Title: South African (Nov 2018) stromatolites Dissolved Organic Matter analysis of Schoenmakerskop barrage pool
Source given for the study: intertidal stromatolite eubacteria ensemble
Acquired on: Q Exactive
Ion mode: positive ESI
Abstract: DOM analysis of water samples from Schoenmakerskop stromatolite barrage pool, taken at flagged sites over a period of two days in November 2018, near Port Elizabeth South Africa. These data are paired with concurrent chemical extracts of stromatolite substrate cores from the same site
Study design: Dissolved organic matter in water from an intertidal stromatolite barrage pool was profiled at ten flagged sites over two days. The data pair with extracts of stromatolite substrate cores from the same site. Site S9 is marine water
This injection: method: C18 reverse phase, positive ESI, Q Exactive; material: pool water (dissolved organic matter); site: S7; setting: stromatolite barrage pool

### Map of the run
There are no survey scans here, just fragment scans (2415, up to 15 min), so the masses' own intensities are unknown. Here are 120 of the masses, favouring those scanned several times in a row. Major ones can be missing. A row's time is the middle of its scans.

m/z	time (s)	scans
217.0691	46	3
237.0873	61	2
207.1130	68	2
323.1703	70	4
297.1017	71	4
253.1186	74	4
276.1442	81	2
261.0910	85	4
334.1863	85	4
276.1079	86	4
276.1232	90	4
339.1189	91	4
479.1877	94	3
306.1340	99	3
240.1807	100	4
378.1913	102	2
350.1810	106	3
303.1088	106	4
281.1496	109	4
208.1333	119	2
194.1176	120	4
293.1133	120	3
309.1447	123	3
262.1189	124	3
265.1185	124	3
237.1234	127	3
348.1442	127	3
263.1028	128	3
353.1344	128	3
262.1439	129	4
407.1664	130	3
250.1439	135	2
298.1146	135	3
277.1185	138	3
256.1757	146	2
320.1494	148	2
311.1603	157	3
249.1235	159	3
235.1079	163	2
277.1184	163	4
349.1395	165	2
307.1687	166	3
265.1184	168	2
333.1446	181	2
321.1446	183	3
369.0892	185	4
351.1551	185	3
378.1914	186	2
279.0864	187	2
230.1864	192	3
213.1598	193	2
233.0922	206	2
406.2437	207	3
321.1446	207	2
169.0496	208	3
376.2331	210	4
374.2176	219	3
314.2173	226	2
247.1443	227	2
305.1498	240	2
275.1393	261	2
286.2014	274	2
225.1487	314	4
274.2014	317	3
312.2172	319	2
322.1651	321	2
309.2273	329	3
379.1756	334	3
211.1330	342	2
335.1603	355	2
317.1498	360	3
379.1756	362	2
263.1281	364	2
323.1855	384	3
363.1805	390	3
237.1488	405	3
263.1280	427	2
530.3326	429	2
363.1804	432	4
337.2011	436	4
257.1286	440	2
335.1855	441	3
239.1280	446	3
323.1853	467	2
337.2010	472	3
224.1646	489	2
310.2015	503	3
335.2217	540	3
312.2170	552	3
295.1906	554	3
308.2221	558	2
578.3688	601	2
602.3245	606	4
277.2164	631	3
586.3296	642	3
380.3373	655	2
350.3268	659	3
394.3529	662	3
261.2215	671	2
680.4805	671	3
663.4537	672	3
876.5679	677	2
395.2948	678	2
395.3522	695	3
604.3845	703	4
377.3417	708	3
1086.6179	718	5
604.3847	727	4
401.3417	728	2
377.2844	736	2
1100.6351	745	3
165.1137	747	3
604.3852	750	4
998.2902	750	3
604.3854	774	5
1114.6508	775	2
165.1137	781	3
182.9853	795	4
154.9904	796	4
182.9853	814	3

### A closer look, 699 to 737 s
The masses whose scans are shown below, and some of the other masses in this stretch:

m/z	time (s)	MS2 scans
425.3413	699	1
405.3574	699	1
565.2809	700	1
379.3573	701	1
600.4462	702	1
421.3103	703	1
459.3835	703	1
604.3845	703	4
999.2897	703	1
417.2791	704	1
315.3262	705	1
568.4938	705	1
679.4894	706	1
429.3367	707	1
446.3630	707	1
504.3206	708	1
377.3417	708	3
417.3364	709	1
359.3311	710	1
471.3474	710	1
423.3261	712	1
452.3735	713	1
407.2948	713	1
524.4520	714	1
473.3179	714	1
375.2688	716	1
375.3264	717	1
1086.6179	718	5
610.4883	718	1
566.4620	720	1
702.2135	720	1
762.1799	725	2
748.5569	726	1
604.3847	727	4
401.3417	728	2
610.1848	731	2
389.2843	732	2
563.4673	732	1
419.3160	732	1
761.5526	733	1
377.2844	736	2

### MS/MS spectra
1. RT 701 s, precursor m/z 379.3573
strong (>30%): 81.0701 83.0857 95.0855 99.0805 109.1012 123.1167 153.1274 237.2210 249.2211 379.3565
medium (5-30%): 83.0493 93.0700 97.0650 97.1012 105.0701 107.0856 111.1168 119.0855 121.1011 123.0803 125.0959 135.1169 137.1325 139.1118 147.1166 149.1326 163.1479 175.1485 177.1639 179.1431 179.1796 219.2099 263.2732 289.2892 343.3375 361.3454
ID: A weak lead: FA 25:2, C25H46O2, [M+H]+.
Assigned peaks: m/z 81.0701 C6H9+ | m/z 83.0493 C5H7O+ | m/z 83.0857 C6H11+ | m/z 93.0700 C7H9+ | m/z 95.0855 C7H11+ | m/z 97.0650 C6H9O+ | m/z 97.1012 C7H13+ | m/z 99.0805 C6H11O+ | m/z 105.0701 C8H9+ | m/z 107.0856 C8H11+ | m/z 109.1012 C8H13+ | m/z 111.1168 C8H15+ | m/z 119.0855 C9H11+ | m/z 123.1167 C9H15+ | m/z 125.0959 C8H13O+ | m/z 135.1169 C10H15+ | m/z 137.1325 C10H17+ | m/z 139.1118 C9H15O+ | m/z 147.1166 C11H15+ | m/z 149.1326 C11H17+ | m/z 153.1274 C10H17O+ | m/z 163.1479 C12H19+ | m/z 175.1485 C13H19+ | m/z 177.1639 C13H21+ | m/z 179.1431 C12H19O+ | m/z 179.1796 C13H23+ | m/z 219.2099 C16H27+ (loss of C9H20O2) | m/z 237.2210 C16H29O+ (loss of C9H18O) | m/z 249.2211 C17H29O+ (loss of C8H18O) | m/z 263.2732 C19H35+ (loss of C6H12O2) | m/z 289.2892 C21H37+ (loss of C4H10O2) | m/z 361.3454 C25H45O+ (loss of H2O) | m/z 379.3565 C25H47O2+ (precursor)

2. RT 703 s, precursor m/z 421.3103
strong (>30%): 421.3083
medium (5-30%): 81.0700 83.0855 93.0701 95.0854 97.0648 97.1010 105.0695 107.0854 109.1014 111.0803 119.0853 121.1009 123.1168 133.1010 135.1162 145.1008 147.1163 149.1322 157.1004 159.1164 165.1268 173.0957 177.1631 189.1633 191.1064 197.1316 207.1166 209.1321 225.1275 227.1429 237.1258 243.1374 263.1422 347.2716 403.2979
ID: Composition C29H41O2+; not identified further.
Assigned peaks: m/z 81.0700 C6H9+ | m/z 83.0855 C6H11+ | m/z 93.0701 C7H9+ | m/z 95.0854 C7H11+ | m/z 97.0648 C6H9O+ | m/z 97.1010 C7H13+ | m/z 105.0695 C8H9+ | m/z 107.0854 C8H11+ | m/z 109.1014 C8H13+ | m/z 111.0803 C7H11O+ | m/z 119.0853 C9H11+ | m/z 123.1168 C9H15+ | m/z 135.1162 C10H15+ | m/z 147.1163 C11H15+ | m/z 149.1322 C11H17+ | m/z 157.1004 C12H13+ | m/z 159.1164 C12H15+ | m/z 165.1268 C11H17O+ | m/z 173.0957 C12H13O+ | m/z 177.1631 C13H21+ | m/z 189.1633 C14H21+ | m/z 191.1064 C12H15O2+ | m/z 197.1316 C15H17+ | m/z 207.1166 C16H15+ | m/z 209.1321 C16H17+ | m/z 225.1275 C16H17O+ (loss of C13H24O) | m/z 227.1429 C16H19O+ (loss of C13H22O) | m/z 243.1374 C16H19O2+ (loss of C13H22) | m/z 263.1422 C19H19O+ (loss of C10H22O) | m/z 421.3083 C29H41O2+ (precursor)

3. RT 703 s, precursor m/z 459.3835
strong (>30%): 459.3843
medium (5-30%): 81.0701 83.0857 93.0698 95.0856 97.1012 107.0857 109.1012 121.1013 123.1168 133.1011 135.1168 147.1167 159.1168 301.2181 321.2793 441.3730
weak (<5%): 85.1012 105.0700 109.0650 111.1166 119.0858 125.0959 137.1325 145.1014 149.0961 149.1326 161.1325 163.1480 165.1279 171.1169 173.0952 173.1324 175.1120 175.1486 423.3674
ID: Composition C30H51O3+; not identified further.
Assigned peaks: m/z 81.0701 C6H9+ | m/z 83.0857 C6H11+ | m/z 85.1012 C6H13+ | m/z 93.0698 C7H9+ | m/z 95.0856 C7H11+ | m/z 97.1012 C7H13+ | m/z 105.0700 C8H9+ | m/z 107.0857 C8H11+ | m/z 109.0650 C7H9O+ | m/z 109.1012 C8H13+ | m/z 111.1166 C8H15+ | m/z 119.0858 C9H11+ | m/z 123.1168 C9H15+ | m/z 125.0959 C8H13O+ | m/z 135.1168 C10H15+ | m/z 137.1325 C10H17+ | m/z 147.1167 C11H15+ | m/z 149.0961 C10H13O+ | m/z 149.1326 C11H17+ | m/z 159.1168 C12H15+ | m/z 161.1325 C12H17+ | m/z 163.1480 C12H19+ | m/z 165.1279 C11H17O+ | m/z 171.1169 C13H15+ | m/z 173.0952 C12H13O+ | m/z 173.1324 C13H17+ | m/z 175.1120 C12H15O+ | m/z 175.1486 C13H19+ | m/z 321.2793 C21H37O2+ (loss of C9H14O) | m/z 441.3730 C30H49O2+ (loss of H2O) | m/z 459.3843 C30H51O3+ (precursor)

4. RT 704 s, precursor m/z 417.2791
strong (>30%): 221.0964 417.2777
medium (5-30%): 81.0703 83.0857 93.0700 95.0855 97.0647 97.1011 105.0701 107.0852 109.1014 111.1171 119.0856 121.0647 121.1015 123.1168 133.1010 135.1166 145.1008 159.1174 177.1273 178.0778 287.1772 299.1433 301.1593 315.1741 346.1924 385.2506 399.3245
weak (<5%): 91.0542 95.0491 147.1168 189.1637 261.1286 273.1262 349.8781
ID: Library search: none. Formula candidates: C29H37O2+, score 0.80. Under C29H37O2+: assigned ions: 315.1741 C23H23O+, 301.1593 C22H21O+, 221.0964 C16H13O+, 189.1637 C14H21+, 177.1273 C12H17O+, 159.1174 C12H15+, 147.1168 C11H15+, 135.1166 C10H15+, 123.1168 C9H15+, 121.0647 C8H9O+, 119.0856 C9H11+, 111.1171 C8H15+, 109.1014 C8H13+, 107.0852 C8H11+, 105.0701 C8H9+, 97.1011 C7H13+, 97.0647 C6H9O+, 95.0855 C7H11+, 95.0491 C6H7O+, 93.0700 C7H9+, 91.0542 C7H7+, 83.0857 C6H11+, 81.0703 C6H9+.

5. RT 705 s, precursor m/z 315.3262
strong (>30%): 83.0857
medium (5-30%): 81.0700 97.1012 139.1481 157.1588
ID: Ion C20H43O2+, likely [M+H]+ of C20H42O2; structure open.
Assigned peaks: m/z 81.0700 C6H9+ | m/z 83.0857 C6H11+ | m/z 97.1012 C7H13+ | m/z 139.1481 C10H19+ | m/z 157.1588 C10H21O+ (loss of C10H22O)

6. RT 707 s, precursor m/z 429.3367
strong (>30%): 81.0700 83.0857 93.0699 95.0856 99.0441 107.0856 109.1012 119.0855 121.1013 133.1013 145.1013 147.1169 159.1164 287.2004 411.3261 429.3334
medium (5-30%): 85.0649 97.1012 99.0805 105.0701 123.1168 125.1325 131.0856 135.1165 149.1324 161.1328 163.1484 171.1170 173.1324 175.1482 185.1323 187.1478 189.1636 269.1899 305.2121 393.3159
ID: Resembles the [M+H-H2O]+ spectrum of cholestan-6-oxo-3,5-diol (LMST01010126) (CC(C)CCCC(C)C1CCC2C3CC(=O)C4(O)CC(O)CCC4(C)C3CCC12C, m/z 401.3414); the precursor differs by +CO. Ion formula C28H45O3+. The formula is firmer than the structure.
Assigned peaks: m/z 81.0700 C6H9+ | m/z 83.0857 C6H11+ | m/z 85.0649 C5H9O+ | m/z 93.0699 C7H9+ | m/z 95.0856 C7H11+ | m/z 97.1012 C7H13+ | m/z 99.0805 C6H11O+ | m/z 105.0701 C8H9+ | m/z 107.0856 C8H11+ | m/z 109.1012 C8H13+ | m/z 119.0855 C9H11+ | m/z 123.1168 C9H15+ | m/z 131.0856 C10H11+ | m/z 135.1165 C10H15+ | m/z 147.1169 C11H15+ | m/z 149.1324 C11H17+ | m/z 159.1164 C12H15+ | m/z 161.1328 C12H17+ | m/z 163.1484 C12H19+ | m/z 171.1170 C13H15+ | m/z 173.1324 C13H17+ | m/z 185.1323 C14H17+ | m/z 187.1478 C14H19+ | m/z 393.3159 C28H41O+ (loss of 2 H2O) | m/z 411.3261 C28H43O2+ (loss of H2O) | m/z 429.3334 C28H45O3+ (precursor)

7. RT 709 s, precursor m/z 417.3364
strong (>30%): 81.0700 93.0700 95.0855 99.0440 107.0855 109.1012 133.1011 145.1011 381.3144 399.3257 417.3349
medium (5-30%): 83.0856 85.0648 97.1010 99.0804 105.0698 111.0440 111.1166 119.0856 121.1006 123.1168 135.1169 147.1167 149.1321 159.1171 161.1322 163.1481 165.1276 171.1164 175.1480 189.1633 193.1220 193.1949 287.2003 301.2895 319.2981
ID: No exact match. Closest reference: Deoxycholic acid, CC(CCC(=O)O)C1CCC2C3CCC4CC(O)CCC4(C)C3CC(O)C12C ([M+H-H2O]+ 375.2894), shifted by +42.0470 (+C3H6). Ion formula C27H45O3+. Treat the relationship as a lead only.
Assigned peaks: m/z 81.0700 C6H9+ | m/z 83.0856 C6H11+ | m/z 85.0648 C5H9O+ | m/z 93.0700 C7H9+ | m/z 95.0855 C7H11+ | m/z 97.1010 C7H13+ | m/z 105.0698 C8H9+ | m/z 107.0855 C8H11+ | m/z 109.1012 C8H13+ | m/z 111.1166 C8H15+ | m/z 119.0856 C9H11+ | m/z 123.1168 C9H15+ | m/z 135.1169 C10H15+ | m/z 147.1167 C11H15+ | m/z 149.1321 C11H17+ | m/z 159.1171 C12H15+ | m/z 161.1322 C12H17+ | m/z 163.1481 C12H19+ | m/z 171.1164 C13H15+ | m/z 175.1480 C13H19+ | m/z 189.1633 C14H21+ | m/z 193.1220 C12H17O2+ | m/z 381.3144 C27H41O+ (loss of 2 H2O) | m/z 399.3257 C27H43O2+ (loss of H2O) | m/z 417.3349 C27H45O3+ (precursor)

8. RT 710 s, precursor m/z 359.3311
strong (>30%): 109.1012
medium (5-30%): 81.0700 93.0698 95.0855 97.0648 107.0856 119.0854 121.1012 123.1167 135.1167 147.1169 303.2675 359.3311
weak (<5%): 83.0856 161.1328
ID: Composition C25H43O+; not identified further.
Assigned peaks: m/z 81.0700 C6H9+ | m/z 83.0856 C6H11+ | m/z 93.0698 C7H9+ | m/z 95.0855 C7H11+ | m/z 97.0648 C6H9O+ | m/z 107.0856 C8H11+ | m/z 109.1012 C8H13+ | m/z 119.0854 C9H11+ | m/z 123.1167 C9H15+ | m/z 135.1167 C10H15+ | m/z 147.1169 C11H15+ | m/z 161.1328 C12H17+ (loss of C13H26O) | m/z 303.2675 C21H35O+ (loss of C4H8) | m/z 359.3311 C25H43O+ (precursor)

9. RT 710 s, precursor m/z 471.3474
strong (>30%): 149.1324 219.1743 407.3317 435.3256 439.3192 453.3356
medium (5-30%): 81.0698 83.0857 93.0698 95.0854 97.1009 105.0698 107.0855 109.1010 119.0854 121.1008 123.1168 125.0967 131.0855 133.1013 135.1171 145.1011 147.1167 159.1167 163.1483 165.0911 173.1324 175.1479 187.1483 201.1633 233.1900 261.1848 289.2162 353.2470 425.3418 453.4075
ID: Composition C30H47O4+; not identified further.
Assigned peaks: m/z 81.0698 C6H9+ | m/z 83.0857 C6H11+ | m/z 93.0698 C7H9+ | m/z 95.0854 C7H11+ | m/z 97.1009 C7H13+ | m/z 105.0698 C8H9+ | m/z 107.0855 C8H11+ | m/z 109.1010 C8H13+ | m/z 119.0854 C9H11+ | m/z 123.1168 C9H15+ | m/z 125.0967 C8H13O+ | m/z 131.0855 C10H11+ | m/z 135.1171 C10H15+ | m/z 147.1167 C11H15+ | m/z 149.1324 C11H17+ | m/z 159.1167 C12H15+ | m/z 163.1483 C12H19+ | m/z 165.0911 C10H13O2+ | m/z 173.1324 C13H17+ | m/z 175.1479 C13H19+ | m/z 187.1483 C14H19+ | m/z 201.1633 C15H21+ | m/z 219.1743 C15H23O+ | m/z 233.1900 C16H25O+ | m/z 261.1848 C17H25O2+ | m/z 289.2162 C19H29O2+ (loss of C11H18O2) | m/z 353.2470 C24H33O2+ (loss of C6H14O2) | m/z 407.3317 C29H43O+ (loss of CH2O2 + H2O) | m/z 425.3418 C29H45O2+ (loss of CH2O2) | m/z 435.3256 C30H43O2+ (loss of 2 H2O) | m/z 453.3356 C30H45O3+ (loss of H2O)

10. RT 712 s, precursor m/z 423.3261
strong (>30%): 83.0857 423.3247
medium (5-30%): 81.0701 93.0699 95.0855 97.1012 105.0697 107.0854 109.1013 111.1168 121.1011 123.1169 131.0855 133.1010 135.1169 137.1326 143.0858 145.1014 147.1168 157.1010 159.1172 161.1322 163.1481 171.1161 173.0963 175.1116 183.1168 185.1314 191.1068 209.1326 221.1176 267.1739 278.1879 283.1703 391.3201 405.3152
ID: Tentative composition C29H43O2+.
Assigned peaks: m/z 81.0701 C6H9+ | m/z 83.0857 C6H11+ | m/z 93.0699 C7H9+ | m/z 95.0855 C7H11+ | m/z 97.1012 C7H13+ | m/z 105.0697 C8H9+ | m/z 107.0854 C8H11+ | m/z 109.1013 C8H13+ | m/z 111.1168 C8H15+ | m/z 123.1169 C9H15+ | m/z 131.0855 C10H11+ | m/z 135.1169 C10H15+ | m/z 137.1326 C10H17+ | m/z 143.0858 C11H11+ | m/z 147.1168 C11H15+ | m/z 157.1010 C12H13+ | m/z 159.1172 C12H15+ | m/z 161.1322 C12H17+ | m/z 163.1481 C12H19+ | m/z 171.1161 C13H15+ | m/z 173.0963 C12H13O+ | m/z 175.1116 C12H15O+ | m/z 183.1168 C14H15+ | m/z 191.1068 C12H15O2+ | m/z 209.1326 C16H17+ | m/z 267.1739 C19H23O+ (loss of C10H20O) | m/z 405.3152 C29H41O+ (loss of H2O) | m/z 423.3247 C29H43O2+ (precursor)

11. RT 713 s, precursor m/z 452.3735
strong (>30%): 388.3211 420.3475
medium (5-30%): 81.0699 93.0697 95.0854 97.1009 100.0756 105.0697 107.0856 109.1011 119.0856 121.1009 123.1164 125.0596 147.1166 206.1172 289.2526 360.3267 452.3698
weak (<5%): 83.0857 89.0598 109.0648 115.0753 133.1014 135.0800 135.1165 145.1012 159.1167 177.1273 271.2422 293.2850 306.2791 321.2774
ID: Tentative composition C27H50NO4+.
Assigned peaks: m/z 81.0699 C6H9+ | m/z 83.0857 C6H11+ | m/z 93.0697 C7H9+ | m/z 95.0854 C7H11+ | m/z 97.1009 C7H13+ | m/z 100.0756 C5H10NO+ | m/z 105.0697 C8H9+ | m/z 107.0856 C8H11+ | m/z 109.0648 C7H9O+ | m/z 109.1011 C8H13+ | m/z 115.0753 C6H11O2+ | m/z 119.0856 C9H11+ | m/z 123.1164 C9H15+ | m/z 125.0596 C7H9O2+ | m/z 135.1165 C10H15+ | m/z 147.1166 C11H15+ | m/z 159.1167 C12H15+ | m/z 177.1273 C12H17O+ | m/z 206.1172 C12H16NO2+ | m/z 289.2526 C20H33O+ (loss of C7H17NO3) | m/z 306.2791 C20H36NO+ (loss of C7H14O3) | m/z 360.3267 C24H42NO+ (loss of C3H8O3) | m/z 388.3211 C25H42NO2+ | m/z 420.3475 C26H46NO3+ (loss of CH4O) | m/z 452.3698 C27H50NO4+ (precursor)

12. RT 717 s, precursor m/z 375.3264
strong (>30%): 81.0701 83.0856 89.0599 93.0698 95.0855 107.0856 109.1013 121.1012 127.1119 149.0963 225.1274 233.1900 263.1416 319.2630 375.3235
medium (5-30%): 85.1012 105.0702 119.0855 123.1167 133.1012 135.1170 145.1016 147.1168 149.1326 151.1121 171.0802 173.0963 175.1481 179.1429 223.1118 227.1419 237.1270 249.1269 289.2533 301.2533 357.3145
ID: Tentative composition C25H43O2+.
Assigned peaks: m/z 81.0701 C6H9+ | m/z 83.0856 C6H11+ | m/z 85.1012 C6H13+ | m/z 93.0698 C7H9+ | m/z 95.0855 C7H11+ | m/z 105.0702 C8H9+ | m/z 107.0856 C8H11+ | m/z 109.1013 C8H13+ | m/z 119.0855 C9H11+ | m/z 123.1167 C9H15+ | m/z 127.1119 C8H15O+ | m/z 135.1170 C10H15+ | m/z 147.1168 C11H15+ | m/z 149.0963 C10H13O+ | m/z 149.1326 C11H17+ | m/z 151.1121 C10H15O+ | m/z 173.0963 C12H13O+ | m/z 175.1481 C13H19+ | m/z 179.1429 C12H19O+ (loss of C13H24O) | m/z 233.1900 C16H25O+ (loss of C9H18O) | m/z 289.2533 C20H33O+ (loss of C5H10O) | m/z 301.2533 C21H33O+ (loss of C4H10O) | m/z 319.2630 C21H35O2+ (loss of C4H8) | m/z 357.3145 C25H41O+ (loss of H2O) | m/z 375.3235 C25H43O2+ (precursor)

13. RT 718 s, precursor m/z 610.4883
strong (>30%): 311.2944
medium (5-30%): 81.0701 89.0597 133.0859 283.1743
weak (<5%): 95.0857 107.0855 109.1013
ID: Ion C32H68NO9+, likely [M+NH4]+ of C32H64O9; structure open.
Assigned peaks: m/z 81.0701 C6H9+ | m/z 95.0857 C7H11+ | m/z 107.0855 C8H11+ | m/z 109.1013 C8H13+ | m/z 283.1743 C12H27O7+ | m/z 311.2944 C20H39O2+
Structure candidates for C32H64O9 [M+NH4]+, most likely first: 48% CCCCCCCCCCCCCCCCCC(=O)OCCOCCOCCOCCOCCOCCOCCO | 52% other

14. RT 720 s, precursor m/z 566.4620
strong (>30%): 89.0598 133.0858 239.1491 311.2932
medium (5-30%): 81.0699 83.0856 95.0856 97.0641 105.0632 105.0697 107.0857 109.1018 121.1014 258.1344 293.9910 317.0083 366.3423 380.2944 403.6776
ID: Ion C30H64NO8+, likely [M+NH4]+ of C30H60O8; structure open.
Assigned peaks: m/z 81.0699 C6H9+ | m/z 83.0856 C6H11+ | m/z 95.0856 C7H11+ | m/z 97.0641 C6H9O+ | m/z 105.0697 C8H9+ | m/z 107.0857 C8H11+ | m/z 109.1018 C8H13+ | m/z 239.1491 C10H23O6+ | m/z 258.1344 C12H20NO5+

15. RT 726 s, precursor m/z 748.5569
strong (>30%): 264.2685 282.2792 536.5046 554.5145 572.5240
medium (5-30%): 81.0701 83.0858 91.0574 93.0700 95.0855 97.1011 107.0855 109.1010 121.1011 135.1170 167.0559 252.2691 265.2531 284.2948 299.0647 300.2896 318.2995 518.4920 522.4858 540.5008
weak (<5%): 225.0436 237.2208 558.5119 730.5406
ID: Ion C40H78NO11+, likely [M+H]+ of C40H77NO11; structure open. Likely class: Sphingolipids.
Assigned peaks: m/z 81.0701 C6H9+ | m/z 83.0858 C6H11+ | m/z 93.0700 C7H9+ | m/z 95.0855 C7H11+ | m/z 97.1011 C7H13+ | m/z 107.0855 C8H11+ | m/z 109.1010 C8H13+ | m/z 135.1170 C10H15+ | m/z 167.0559 C5H11O6+ | m/z 237.2208 C16H29O+ | m/z 252.2691 C17H34N+ | m/z 264.2685 C18H34N+ | m/z 265.2531 C18H33O+ | m/z 282.2792 C18H36NO+ | m/z 284.2948 C18H38NO+ | m/z 300.2896 C18H38NO2+ | m/z 318.2995 C18H40NO3+ | m/z 518.4920 C34H64NO2+ | m/z 536.5046 C34H66NO3+ | m/z 554.5145 C34H68NO4+ (loss of C6H10O7) | m/z 572.5240 C34H70NO5+ (loss of C6H8O6)
Structure candidates for C40H77NO11 [M+H]+, most likely first: 15% CCCCCCCCCCCCCCC(O)C(=O)NC(COC1OC(C(=O)O)C(O)C(O)C1O)C(O)C(O)CCCCCCCCCCCCCC (in silico) | 4% CCCCCCCCCCCCCCC(O)C(=O)NC(COC1OC(C(=O)O)C(O)C(O)C1O)C(O)C(O)CCCCCCCCCCCC(C)C (in silico) | 81% other

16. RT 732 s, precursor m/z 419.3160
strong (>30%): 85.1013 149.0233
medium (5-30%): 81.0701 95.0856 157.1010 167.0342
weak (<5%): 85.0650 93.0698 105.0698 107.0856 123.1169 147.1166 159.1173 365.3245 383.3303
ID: Composition C26H43O4+; not identified further.
Assigned peaks: m/z 81.0701 C6H9+ | m/z 85.0650 C5H9O+ | m/z 85.1013 C6H13+ | m/z 93.0698 C7H9+ | m/z 95.0856 C7H11+ | m/z 105.0698 C8H9+ | m/z 107.0856 C8H11+ | m/z 123.1169 C9H15+ | m/z 147.1166 C11H15+ | m/z 149.0233 C8H5O3+ | m/z 157.1010 C12H13+ | m/z 159.1173 C12H15+ | m/z 167.0342 C8H7O4+

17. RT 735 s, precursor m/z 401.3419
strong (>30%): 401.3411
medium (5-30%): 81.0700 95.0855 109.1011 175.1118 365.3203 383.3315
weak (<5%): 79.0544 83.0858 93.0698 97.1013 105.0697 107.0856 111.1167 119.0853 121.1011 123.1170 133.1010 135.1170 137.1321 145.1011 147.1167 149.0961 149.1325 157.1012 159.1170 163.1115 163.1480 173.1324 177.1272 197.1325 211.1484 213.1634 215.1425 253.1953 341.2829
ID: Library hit: 7-Oxocholesterol; C27H44O2; [M+H]+; CC(C)CCCC(C)C1CCC2C3C(=O)C=C4CC(O)CCC4(C)C3CCC12C. The spectrum does not separate it from Calcidiol (C=C1CCC(O)CC1=CC=C1CCCC2(C)C1CCC2C(C)CCCC(C)(C)O).
Assigned peaks: m/z 81.0700 C6H9+ | m/z 83.0858 C6H11+ | m/z 93.0698 C7H9+ | m/z 95.0855 C7H11+ | m/z 105.0697 C8H9+ | m/z 107.0856 C8H11+ | m/z 109.1011 C8H13+ | m/z 119.0853 C9H11+ | m/z 123.1170 C9H15+ | m/z 135.1170 C10H15+ | m/z 147.1167 C11H15+ | m/z 149.0961 C10H13O+ | m/z 149.1325 C11H17+ | m/z 157.1012 C12H13+ | m/z 159.1170 C12H15+ | m/z 163.1115 C11H15O+ | m/z 173.1324 C13H17+ | m/z 175.1118 C12H15O+ | m/z 177.1272 C12H17O+ | m/z 197.1325 C15H17+ | m/z 211.1484 C16H19+ | m/z 213.1634 C16H21+ (loss of C11H24O2) | m/z 215.1425 C15H19O+ (loss of C12H26O) | m/z 341.2829 C24H37O+ (loss of C3H8O) | m/z 365.3203 C27H41+ (loss of 2 H2O) | m/z 383.3315 C27H43O+ (loss of H2O) | m/z 401.3411 C27H45O2+ (precursor)

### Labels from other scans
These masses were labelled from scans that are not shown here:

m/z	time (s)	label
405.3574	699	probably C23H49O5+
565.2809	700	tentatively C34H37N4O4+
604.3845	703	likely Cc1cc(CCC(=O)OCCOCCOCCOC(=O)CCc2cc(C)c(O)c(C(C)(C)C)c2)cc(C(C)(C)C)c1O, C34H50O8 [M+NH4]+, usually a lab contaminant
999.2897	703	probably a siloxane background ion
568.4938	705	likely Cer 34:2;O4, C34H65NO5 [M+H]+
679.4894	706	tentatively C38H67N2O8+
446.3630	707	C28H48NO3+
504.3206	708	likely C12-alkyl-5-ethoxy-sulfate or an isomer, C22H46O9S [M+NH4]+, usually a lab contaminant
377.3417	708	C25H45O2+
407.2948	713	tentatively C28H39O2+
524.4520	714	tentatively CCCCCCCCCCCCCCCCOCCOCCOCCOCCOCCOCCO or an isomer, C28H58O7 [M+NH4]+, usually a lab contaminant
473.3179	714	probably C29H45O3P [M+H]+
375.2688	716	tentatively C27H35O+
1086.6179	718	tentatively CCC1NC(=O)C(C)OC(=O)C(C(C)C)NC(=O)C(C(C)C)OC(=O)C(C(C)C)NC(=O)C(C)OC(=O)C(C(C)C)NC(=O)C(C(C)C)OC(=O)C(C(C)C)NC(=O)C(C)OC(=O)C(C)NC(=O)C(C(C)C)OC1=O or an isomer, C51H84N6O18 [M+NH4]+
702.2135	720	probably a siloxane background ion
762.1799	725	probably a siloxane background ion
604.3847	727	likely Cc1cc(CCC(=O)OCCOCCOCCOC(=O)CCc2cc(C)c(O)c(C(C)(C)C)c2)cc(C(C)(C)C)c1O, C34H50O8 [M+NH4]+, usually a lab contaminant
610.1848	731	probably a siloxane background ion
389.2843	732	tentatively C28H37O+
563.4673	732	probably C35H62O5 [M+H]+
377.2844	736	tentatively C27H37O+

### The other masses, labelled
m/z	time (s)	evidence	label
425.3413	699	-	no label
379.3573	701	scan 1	tentatively FA 25:2, C25H46O2 [M+H]+
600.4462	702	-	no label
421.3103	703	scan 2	C29H41O2+
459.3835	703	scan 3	C30H51O3+
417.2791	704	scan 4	no label
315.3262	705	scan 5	probably C20H42O2 [M+H]+
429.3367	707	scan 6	C28H45O3+
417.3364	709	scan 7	C27H45O3+
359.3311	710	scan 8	C25H43O+
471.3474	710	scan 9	C30H47O4+
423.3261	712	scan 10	tentatively C29H43O2+
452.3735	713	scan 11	tentatively C27H50NO4+
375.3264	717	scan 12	tentatively C25H43O2+
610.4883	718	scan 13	probably C32H64O9 [M+NH4]+
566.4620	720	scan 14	probably C30H60O8 [M+NH4]+
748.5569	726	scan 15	probably C40H77NO11 [M+H]+
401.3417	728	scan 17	putatively 7-Oxocholesterol or an isomer, C27H44O2 [M+H]+
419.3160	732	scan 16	C26H43O4+
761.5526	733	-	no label